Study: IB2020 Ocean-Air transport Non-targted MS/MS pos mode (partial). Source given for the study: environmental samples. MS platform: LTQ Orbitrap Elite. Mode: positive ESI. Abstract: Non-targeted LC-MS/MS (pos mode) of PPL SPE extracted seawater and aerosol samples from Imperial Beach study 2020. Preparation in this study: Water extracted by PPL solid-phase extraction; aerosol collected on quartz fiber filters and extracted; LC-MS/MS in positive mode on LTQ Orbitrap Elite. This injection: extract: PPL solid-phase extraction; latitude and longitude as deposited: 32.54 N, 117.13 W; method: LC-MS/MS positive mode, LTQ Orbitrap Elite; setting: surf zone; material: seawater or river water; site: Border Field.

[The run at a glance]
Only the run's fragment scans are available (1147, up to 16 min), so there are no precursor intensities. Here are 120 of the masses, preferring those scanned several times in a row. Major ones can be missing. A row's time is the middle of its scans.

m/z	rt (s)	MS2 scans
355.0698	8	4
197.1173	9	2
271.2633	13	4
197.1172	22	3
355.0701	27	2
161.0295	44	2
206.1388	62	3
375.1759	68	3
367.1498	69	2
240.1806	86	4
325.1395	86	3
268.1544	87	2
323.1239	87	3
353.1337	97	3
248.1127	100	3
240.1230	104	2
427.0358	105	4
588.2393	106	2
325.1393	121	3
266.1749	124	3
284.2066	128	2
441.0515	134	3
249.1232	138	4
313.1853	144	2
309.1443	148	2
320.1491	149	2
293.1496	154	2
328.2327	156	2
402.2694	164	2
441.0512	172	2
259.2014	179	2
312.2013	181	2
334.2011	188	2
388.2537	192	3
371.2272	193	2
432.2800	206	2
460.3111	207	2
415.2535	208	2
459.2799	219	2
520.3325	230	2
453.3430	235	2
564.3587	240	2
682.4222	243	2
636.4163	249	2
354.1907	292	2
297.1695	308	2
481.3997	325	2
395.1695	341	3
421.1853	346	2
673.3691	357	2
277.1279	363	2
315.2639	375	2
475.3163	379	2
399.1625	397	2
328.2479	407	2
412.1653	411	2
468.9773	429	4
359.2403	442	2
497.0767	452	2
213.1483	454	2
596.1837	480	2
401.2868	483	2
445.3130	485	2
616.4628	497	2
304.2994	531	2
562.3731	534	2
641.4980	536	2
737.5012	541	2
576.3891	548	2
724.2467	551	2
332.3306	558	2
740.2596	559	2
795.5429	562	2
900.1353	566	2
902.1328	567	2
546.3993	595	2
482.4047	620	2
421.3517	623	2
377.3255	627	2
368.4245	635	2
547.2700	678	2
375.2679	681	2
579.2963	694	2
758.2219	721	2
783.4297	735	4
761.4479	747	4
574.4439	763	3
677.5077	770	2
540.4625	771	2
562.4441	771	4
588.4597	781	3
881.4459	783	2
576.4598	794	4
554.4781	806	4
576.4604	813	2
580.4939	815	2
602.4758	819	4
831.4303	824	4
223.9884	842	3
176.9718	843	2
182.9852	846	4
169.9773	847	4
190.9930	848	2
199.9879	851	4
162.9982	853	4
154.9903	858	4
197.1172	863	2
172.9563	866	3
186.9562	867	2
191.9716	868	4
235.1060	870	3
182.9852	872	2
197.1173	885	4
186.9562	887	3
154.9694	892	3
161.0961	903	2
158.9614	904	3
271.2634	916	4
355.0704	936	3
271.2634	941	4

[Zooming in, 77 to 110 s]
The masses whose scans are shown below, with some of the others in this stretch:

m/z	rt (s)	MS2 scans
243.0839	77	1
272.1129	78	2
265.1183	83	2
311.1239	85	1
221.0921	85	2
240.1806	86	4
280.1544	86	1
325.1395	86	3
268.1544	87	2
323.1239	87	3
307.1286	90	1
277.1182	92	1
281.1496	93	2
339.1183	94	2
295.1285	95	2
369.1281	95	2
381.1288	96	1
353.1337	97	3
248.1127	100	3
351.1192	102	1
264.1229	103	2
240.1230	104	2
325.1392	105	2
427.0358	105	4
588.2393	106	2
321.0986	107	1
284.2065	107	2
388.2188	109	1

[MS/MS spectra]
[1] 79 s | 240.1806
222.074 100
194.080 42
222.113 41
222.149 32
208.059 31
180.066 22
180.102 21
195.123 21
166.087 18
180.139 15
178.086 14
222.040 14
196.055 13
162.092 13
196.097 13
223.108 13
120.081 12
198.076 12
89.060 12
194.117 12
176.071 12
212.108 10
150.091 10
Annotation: Ion formula C10H26NO5+; adduct and structure open. This scan alone may not settle the call.

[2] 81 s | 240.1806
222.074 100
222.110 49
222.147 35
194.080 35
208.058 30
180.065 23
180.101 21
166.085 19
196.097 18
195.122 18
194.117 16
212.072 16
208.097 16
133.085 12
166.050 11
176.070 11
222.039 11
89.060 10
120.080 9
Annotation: Ion formula C10H26NO5+; adduct and structure open. This scan alone may not settle the call.

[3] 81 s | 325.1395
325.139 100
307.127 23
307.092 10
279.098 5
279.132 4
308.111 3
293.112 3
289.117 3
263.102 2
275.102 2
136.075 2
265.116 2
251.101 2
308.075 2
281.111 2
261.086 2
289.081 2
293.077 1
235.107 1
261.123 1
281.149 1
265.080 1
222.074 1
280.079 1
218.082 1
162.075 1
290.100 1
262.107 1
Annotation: C15H21N2O6+; most likely C15H20N2O6 as [M+H]+. No structure assigned. Confidence 0.78.
Fragment ions: 136.075: C8H10NO+; 162.075: C6H12NO4+; 222.074: C11H12NO4+; 235.107: C12H15N2O3+ (loss of C3H6O3); 251.101: C12H15N2O4+ (loss of C3H6O2); 261.086: C13H13N2O4+; 261.123: C14H17N2O3+ (loss of CH2O2 + H2O); 262.107: C14H16NO4+ (loss of CH5NO2); 263.102: C13H15N2O4+ (loss of C2H6O2); 265.080: C12H13N2O5+ (loss of C3H8O); 265.116: C13H17N2O4+ (loss of C2H4O2); 275.102: C14H15N2O4+; 279.132: C14H19N2O4+ (loss of CH2O2); 280.079: C13H14NO6+ (loss of C2H7N); 281.149: C14H21N2O4+ (loss of CO2); 289.117: C15H17N2O4+ (loss of 2 H2O); 293.112: C14H17N2O5+ (loss of CH4O); 307.127: C15H19N2O5+ (loss of H2O); 308.111: C15H18NO6+ (loss of NH3); 325.139: precursor

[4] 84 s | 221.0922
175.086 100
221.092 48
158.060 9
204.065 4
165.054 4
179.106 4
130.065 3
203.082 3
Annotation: Tentatively Oxindolylalanine, NC(CC1C(=O)Nc2ccccc21)C(=O)O (C11H12N2O3, [M+H]+). Confidence 0.63.
Structure candidates for C11H12N2O3 [M+H]+, most likely first: 63% Oxindolylalanine, NC(CC1C(=O)Nc2ccccc21)C(=O)O; 4% O=C(O)C1CC2c3ccccc3NOC2N1; 4% 2-(3-amino-2-oxo-3,4-dihydro-1H-quinolin-4-yl)acetic acid, NC1C(=O)Nc2ccccc2C1CC(=O)O; 3% O=C(O)C1CC2(O)c3ccccc3NC2N1; 26% other
Fragment ions: 158.060: C10H8NO+ (loss of CH5NO2); 165.054: C9H9O3+ (loss of C2H4N2); 175.086: C10H11N2O+ (loss of CH2O2); 204.065: C11H10NO3+ (loss of NH3); 221.092: precursor

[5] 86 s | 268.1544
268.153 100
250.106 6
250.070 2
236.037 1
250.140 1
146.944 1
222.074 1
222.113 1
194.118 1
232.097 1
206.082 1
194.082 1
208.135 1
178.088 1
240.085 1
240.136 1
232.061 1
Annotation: Best ion formula, uncertain: C14H22NO4+. Another ion of the same compound would help confirm this.

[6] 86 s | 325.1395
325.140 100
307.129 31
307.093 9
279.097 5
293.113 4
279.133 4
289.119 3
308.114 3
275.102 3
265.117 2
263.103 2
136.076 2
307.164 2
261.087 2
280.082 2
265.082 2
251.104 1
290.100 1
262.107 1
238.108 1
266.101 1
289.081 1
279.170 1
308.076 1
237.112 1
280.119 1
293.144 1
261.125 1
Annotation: Neutral losses: H2O to 307.129, CH4O to 293.113, CH2O2 to 279.133, C2H6O to 279.097. No confident formula. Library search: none.

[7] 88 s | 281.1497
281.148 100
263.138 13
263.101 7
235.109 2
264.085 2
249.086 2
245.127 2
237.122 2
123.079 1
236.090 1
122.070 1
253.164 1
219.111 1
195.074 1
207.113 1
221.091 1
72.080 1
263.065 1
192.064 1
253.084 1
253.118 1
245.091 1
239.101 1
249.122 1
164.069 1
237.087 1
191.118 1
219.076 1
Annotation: Ion formula C14H21N2O4+; adduct and structure open. This scan alone may not settle the call. Confidence 0.92.
Fragment ions: 72.080: C4H10N+; 191.118: C11H15N2O+ (loss of C3H6O3); 207.113: C11H15N2O2+ (loss of C3H6O2); 219.076: C11H11N2O3+; 219.111: C12H15N2O2+ (loss of C2H6O2); 221.091: C11H13N2O3+ (loss of C3H8O); 237.122: C12H17N2O3+ (loss of C2H4O); 239.101: C11H15N2O4+ (loss of C3H6); 245.127: C14H17N2O2+ (loss of 2 H2O); 249.122: C13H17N2O3+ (loss of CH4O); 253.118: C12H17N2O4+ (loss of C2H4); 263.138: C14H19N2O3+ (loss of H2O); 281.148: precursor

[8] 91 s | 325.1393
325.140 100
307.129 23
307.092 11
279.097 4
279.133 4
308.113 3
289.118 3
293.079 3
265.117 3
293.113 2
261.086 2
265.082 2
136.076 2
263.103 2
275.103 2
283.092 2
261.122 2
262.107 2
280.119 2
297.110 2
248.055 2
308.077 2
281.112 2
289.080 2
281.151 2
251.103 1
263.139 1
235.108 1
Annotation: Neutral losses: NH3 to 308.113, H2O to 307.129, CH2O2 to 279.133, C2H6O to 279.097. No confident formula. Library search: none.

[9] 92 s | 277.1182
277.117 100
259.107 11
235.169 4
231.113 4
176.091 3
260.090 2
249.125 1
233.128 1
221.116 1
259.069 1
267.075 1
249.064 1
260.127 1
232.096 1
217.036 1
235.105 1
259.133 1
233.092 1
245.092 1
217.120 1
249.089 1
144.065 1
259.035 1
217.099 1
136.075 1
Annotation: Ion formula C14H17N2O4+; adduct and structure open. Confidence 0.95.
Fragment ions: 136.075: C8H10NO+; 144.065: C6H10NO3+; 221.116: C13H17O3+ (loss of CN2O); 232.096: C13H14NO3+ (loss of CH3NO); 233.092: C12H13N2O3+ (loss of C2H4O); 233.128: C13H17N2O2+ (loss of CO2); 259.107: C14H15N2O3+ (loss of H2O); 260.090: C14H14NO4+ (loss of NH3); 277.117: precursor

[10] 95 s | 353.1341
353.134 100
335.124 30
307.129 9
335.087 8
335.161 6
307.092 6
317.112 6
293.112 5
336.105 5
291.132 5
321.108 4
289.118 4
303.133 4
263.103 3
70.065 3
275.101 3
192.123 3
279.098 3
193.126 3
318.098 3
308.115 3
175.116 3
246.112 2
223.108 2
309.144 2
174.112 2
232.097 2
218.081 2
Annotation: Best ion formula, uncertain: C16H21N2O7+. This scan alone may not settle the call.

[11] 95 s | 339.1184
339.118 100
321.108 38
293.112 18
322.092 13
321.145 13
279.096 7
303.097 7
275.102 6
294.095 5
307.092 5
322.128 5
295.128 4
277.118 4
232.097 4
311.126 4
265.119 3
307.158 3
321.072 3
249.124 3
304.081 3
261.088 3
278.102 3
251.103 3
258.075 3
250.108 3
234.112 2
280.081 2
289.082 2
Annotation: C15H19N2O7+; most likely C15H18N2O7 as [M+H]+. No structure assigned.

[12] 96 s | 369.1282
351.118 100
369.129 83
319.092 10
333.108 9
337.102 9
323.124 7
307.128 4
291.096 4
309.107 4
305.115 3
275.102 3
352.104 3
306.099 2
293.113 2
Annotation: C16H21N2O8+; most likely C16H20N2O8 as [M+H]+. No structure assigned. Confidence 0.85.
Fragment ions: 307.128: C15H19N2O5+ (loss of CH2O3); 319.092: C15H15N2O6+; 333.108: C16H17N2O6+ (loss of 2 H2O); 337.102: C15H17N2O7+ (loss of CH4O); 351.118: C16H19N2O7+ (loss of H2O); 369.129: precursor

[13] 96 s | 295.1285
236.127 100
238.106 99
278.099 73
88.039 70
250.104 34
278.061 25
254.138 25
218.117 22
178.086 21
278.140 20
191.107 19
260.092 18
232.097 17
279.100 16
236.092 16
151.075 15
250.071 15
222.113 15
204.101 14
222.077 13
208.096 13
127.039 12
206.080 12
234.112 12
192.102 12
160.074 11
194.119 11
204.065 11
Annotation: Ion formula C14H19N2O5+; adduct and structure open. This scan alone may not settle the call. Confidence 0.98.
Fragment ions: 88.039: C3H6NO2+; 127.039: C6H7O3+; 151.075: C9H11O2+; 160.074: C10H10NO+; 178.086: C10H12NO2+; 191.107: C12H15O2+; 204.065: C11H10NO3+ (loss of C3H9NO2); 204.101: C12H14NO2+ (loss of C2H5NO3); 206.080: C11H12NO3+ (loss of C3H7NO2); 208.096: C11H14NO3+ (loss of C3H5NO2); 218.117: C13H16NO2+ (loss of CH3NO3); 222.077: C14H10N2O+•; 232.097: C13H14NO3+ (loss of CH5NO2); 234.112: C13H16NO3+ (loss of CH3NO2); 236.127: C13H18NO3+ (loss of CHNO2); 238.106: C12H16NO4+ (loss of C2H3NO); 260.092: C14H14NO4+ (loss of H2O + NH3)

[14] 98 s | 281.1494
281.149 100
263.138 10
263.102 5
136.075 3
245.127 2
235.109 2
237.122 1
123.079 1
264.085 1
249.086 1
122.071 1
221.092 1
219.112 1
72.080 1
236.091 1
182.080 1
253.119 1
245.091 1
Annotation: Ion formula C14H21N2O4+; adduct and structure open. Confidence 0.95.
Fragment ions: 72.080: C4H10N+; 136.075: C8H10NO+; 182.080: C9H12NO3+ (loss of C5H9NO); 219.112: C12H15N2O2+ (loss of C2H6O2); 221.092: C11H13N2O3+ (loss of C3H8O); 236.091: C12H14NO4+ (loss of C2H7N); 237.122: C12H17N2O3+ (loss of C2H4O); 245.127: C14H17N2O2+ (loss of 2 H2O); 263.138: C14H19N2O3+ (loss of H2O); 281.149: precursor

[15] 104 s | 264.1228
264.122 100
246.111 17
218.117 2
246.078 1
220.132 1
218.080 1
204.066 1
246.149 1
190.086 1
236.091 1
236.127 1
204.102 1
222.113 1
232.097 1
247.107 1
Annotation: C14H18NO4+; most likely C14H17NO4 as [M+H]+. No structure assigned. Confidence 0.72.
Fragment ions: 190.086: C11H12NO2+ (loss of C3H6O2); 204.066: C11H10NO3+ (loss of C3H8O); 218.080: C12H12NO3+ (loss of C2H6O); 218.117: C13H16NO2+ (loss of CH2O2); 220.132: C13H18NO2+ (loss of CO2); 236.091: C12H14NO4+ (loss of C2H4); 246.111: C14H16NO3+ (loss of H2O); 264.122: precursor

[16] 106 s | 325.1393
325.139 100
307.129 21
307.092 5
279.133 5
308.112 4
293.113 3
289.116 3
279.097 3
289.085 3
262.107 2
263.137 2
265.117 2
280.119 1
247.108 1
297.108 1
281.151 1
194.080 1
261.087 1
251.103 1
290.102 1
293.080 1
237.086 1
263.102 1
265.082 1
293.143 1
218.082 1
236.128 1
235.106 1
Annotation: C15H21N2O6+; most likely C15H20N2O6 as [M+H]+. No structure assigned.

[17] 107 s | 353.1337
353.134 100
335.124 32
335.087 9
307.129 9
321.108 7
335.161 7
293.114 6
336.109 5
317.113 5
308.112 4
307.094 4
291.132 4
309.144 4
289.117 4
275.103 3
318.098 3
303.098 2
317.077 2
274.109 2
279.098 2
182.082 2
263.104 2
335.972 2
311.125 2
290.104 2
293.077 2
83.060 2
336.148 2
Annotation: Best ion formula, uncertain: C16H21N2O7+. This scan alone may not settle the call.

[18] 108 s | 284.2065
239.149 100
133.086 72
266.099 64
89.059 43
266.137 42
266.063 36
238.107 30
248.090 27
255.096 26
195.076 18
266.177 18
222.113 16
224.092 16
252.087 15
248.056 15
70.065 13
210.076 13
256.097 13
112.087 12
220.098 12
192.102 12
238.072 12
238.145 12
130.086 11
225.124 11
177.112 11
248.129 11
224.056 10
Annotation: Best ion formula, uncertain: C12H30NO6+.

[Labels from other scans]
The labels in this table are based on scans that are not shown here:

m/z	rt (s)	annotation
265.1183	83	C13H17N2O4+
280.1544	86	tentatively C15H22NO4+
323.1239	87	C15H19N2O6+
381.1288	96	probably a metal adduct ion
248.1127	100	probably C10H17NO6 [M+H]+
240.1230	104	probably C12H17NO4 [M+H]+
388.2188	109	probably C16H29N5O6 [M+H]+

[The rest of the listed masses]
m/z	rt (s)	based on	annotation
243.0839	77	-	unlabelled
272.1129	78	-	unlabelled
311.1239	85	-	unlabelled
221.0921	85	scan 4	tentatively Oxindolylalanine, C11H12N2O3 [M+H]+
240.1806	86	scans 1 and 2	probably C10H26NO5+
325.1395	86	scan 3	probably C15H20N2O6 [M+H]+
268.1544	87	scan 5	tentatively C14H22NO4+
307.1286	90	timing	probably [M+H-H2O]+ of the molecule that gives 325.1395 (C15H20N2O6)
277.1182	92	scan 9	C14H17N2O4+
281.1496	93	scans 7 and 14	probably C14H21N2O4+
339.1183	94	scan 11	probably C15H18N2O7 [M+H]+
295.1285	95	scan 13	probably C14H19N2O5+
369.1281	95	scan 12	probably C16H20N2O8 [M+H]+
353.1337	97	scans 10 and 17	tentatively C16H21N2O7+
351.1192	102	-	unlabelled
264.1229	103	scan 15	probably C14H17NO4 [M+H]+
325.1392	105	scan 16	probably C15H20N2O6 [M+H]+
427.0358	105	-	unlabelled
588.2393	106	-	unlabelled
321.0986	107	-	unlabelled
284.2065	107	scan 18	tentatively C12H30NO6+

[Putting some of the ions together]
- At 86 s, 2 masses probably come from one molecule, C15H20N2O6: 325.1395 [M+H]+ and 307.1286 [M+H-H2O]+.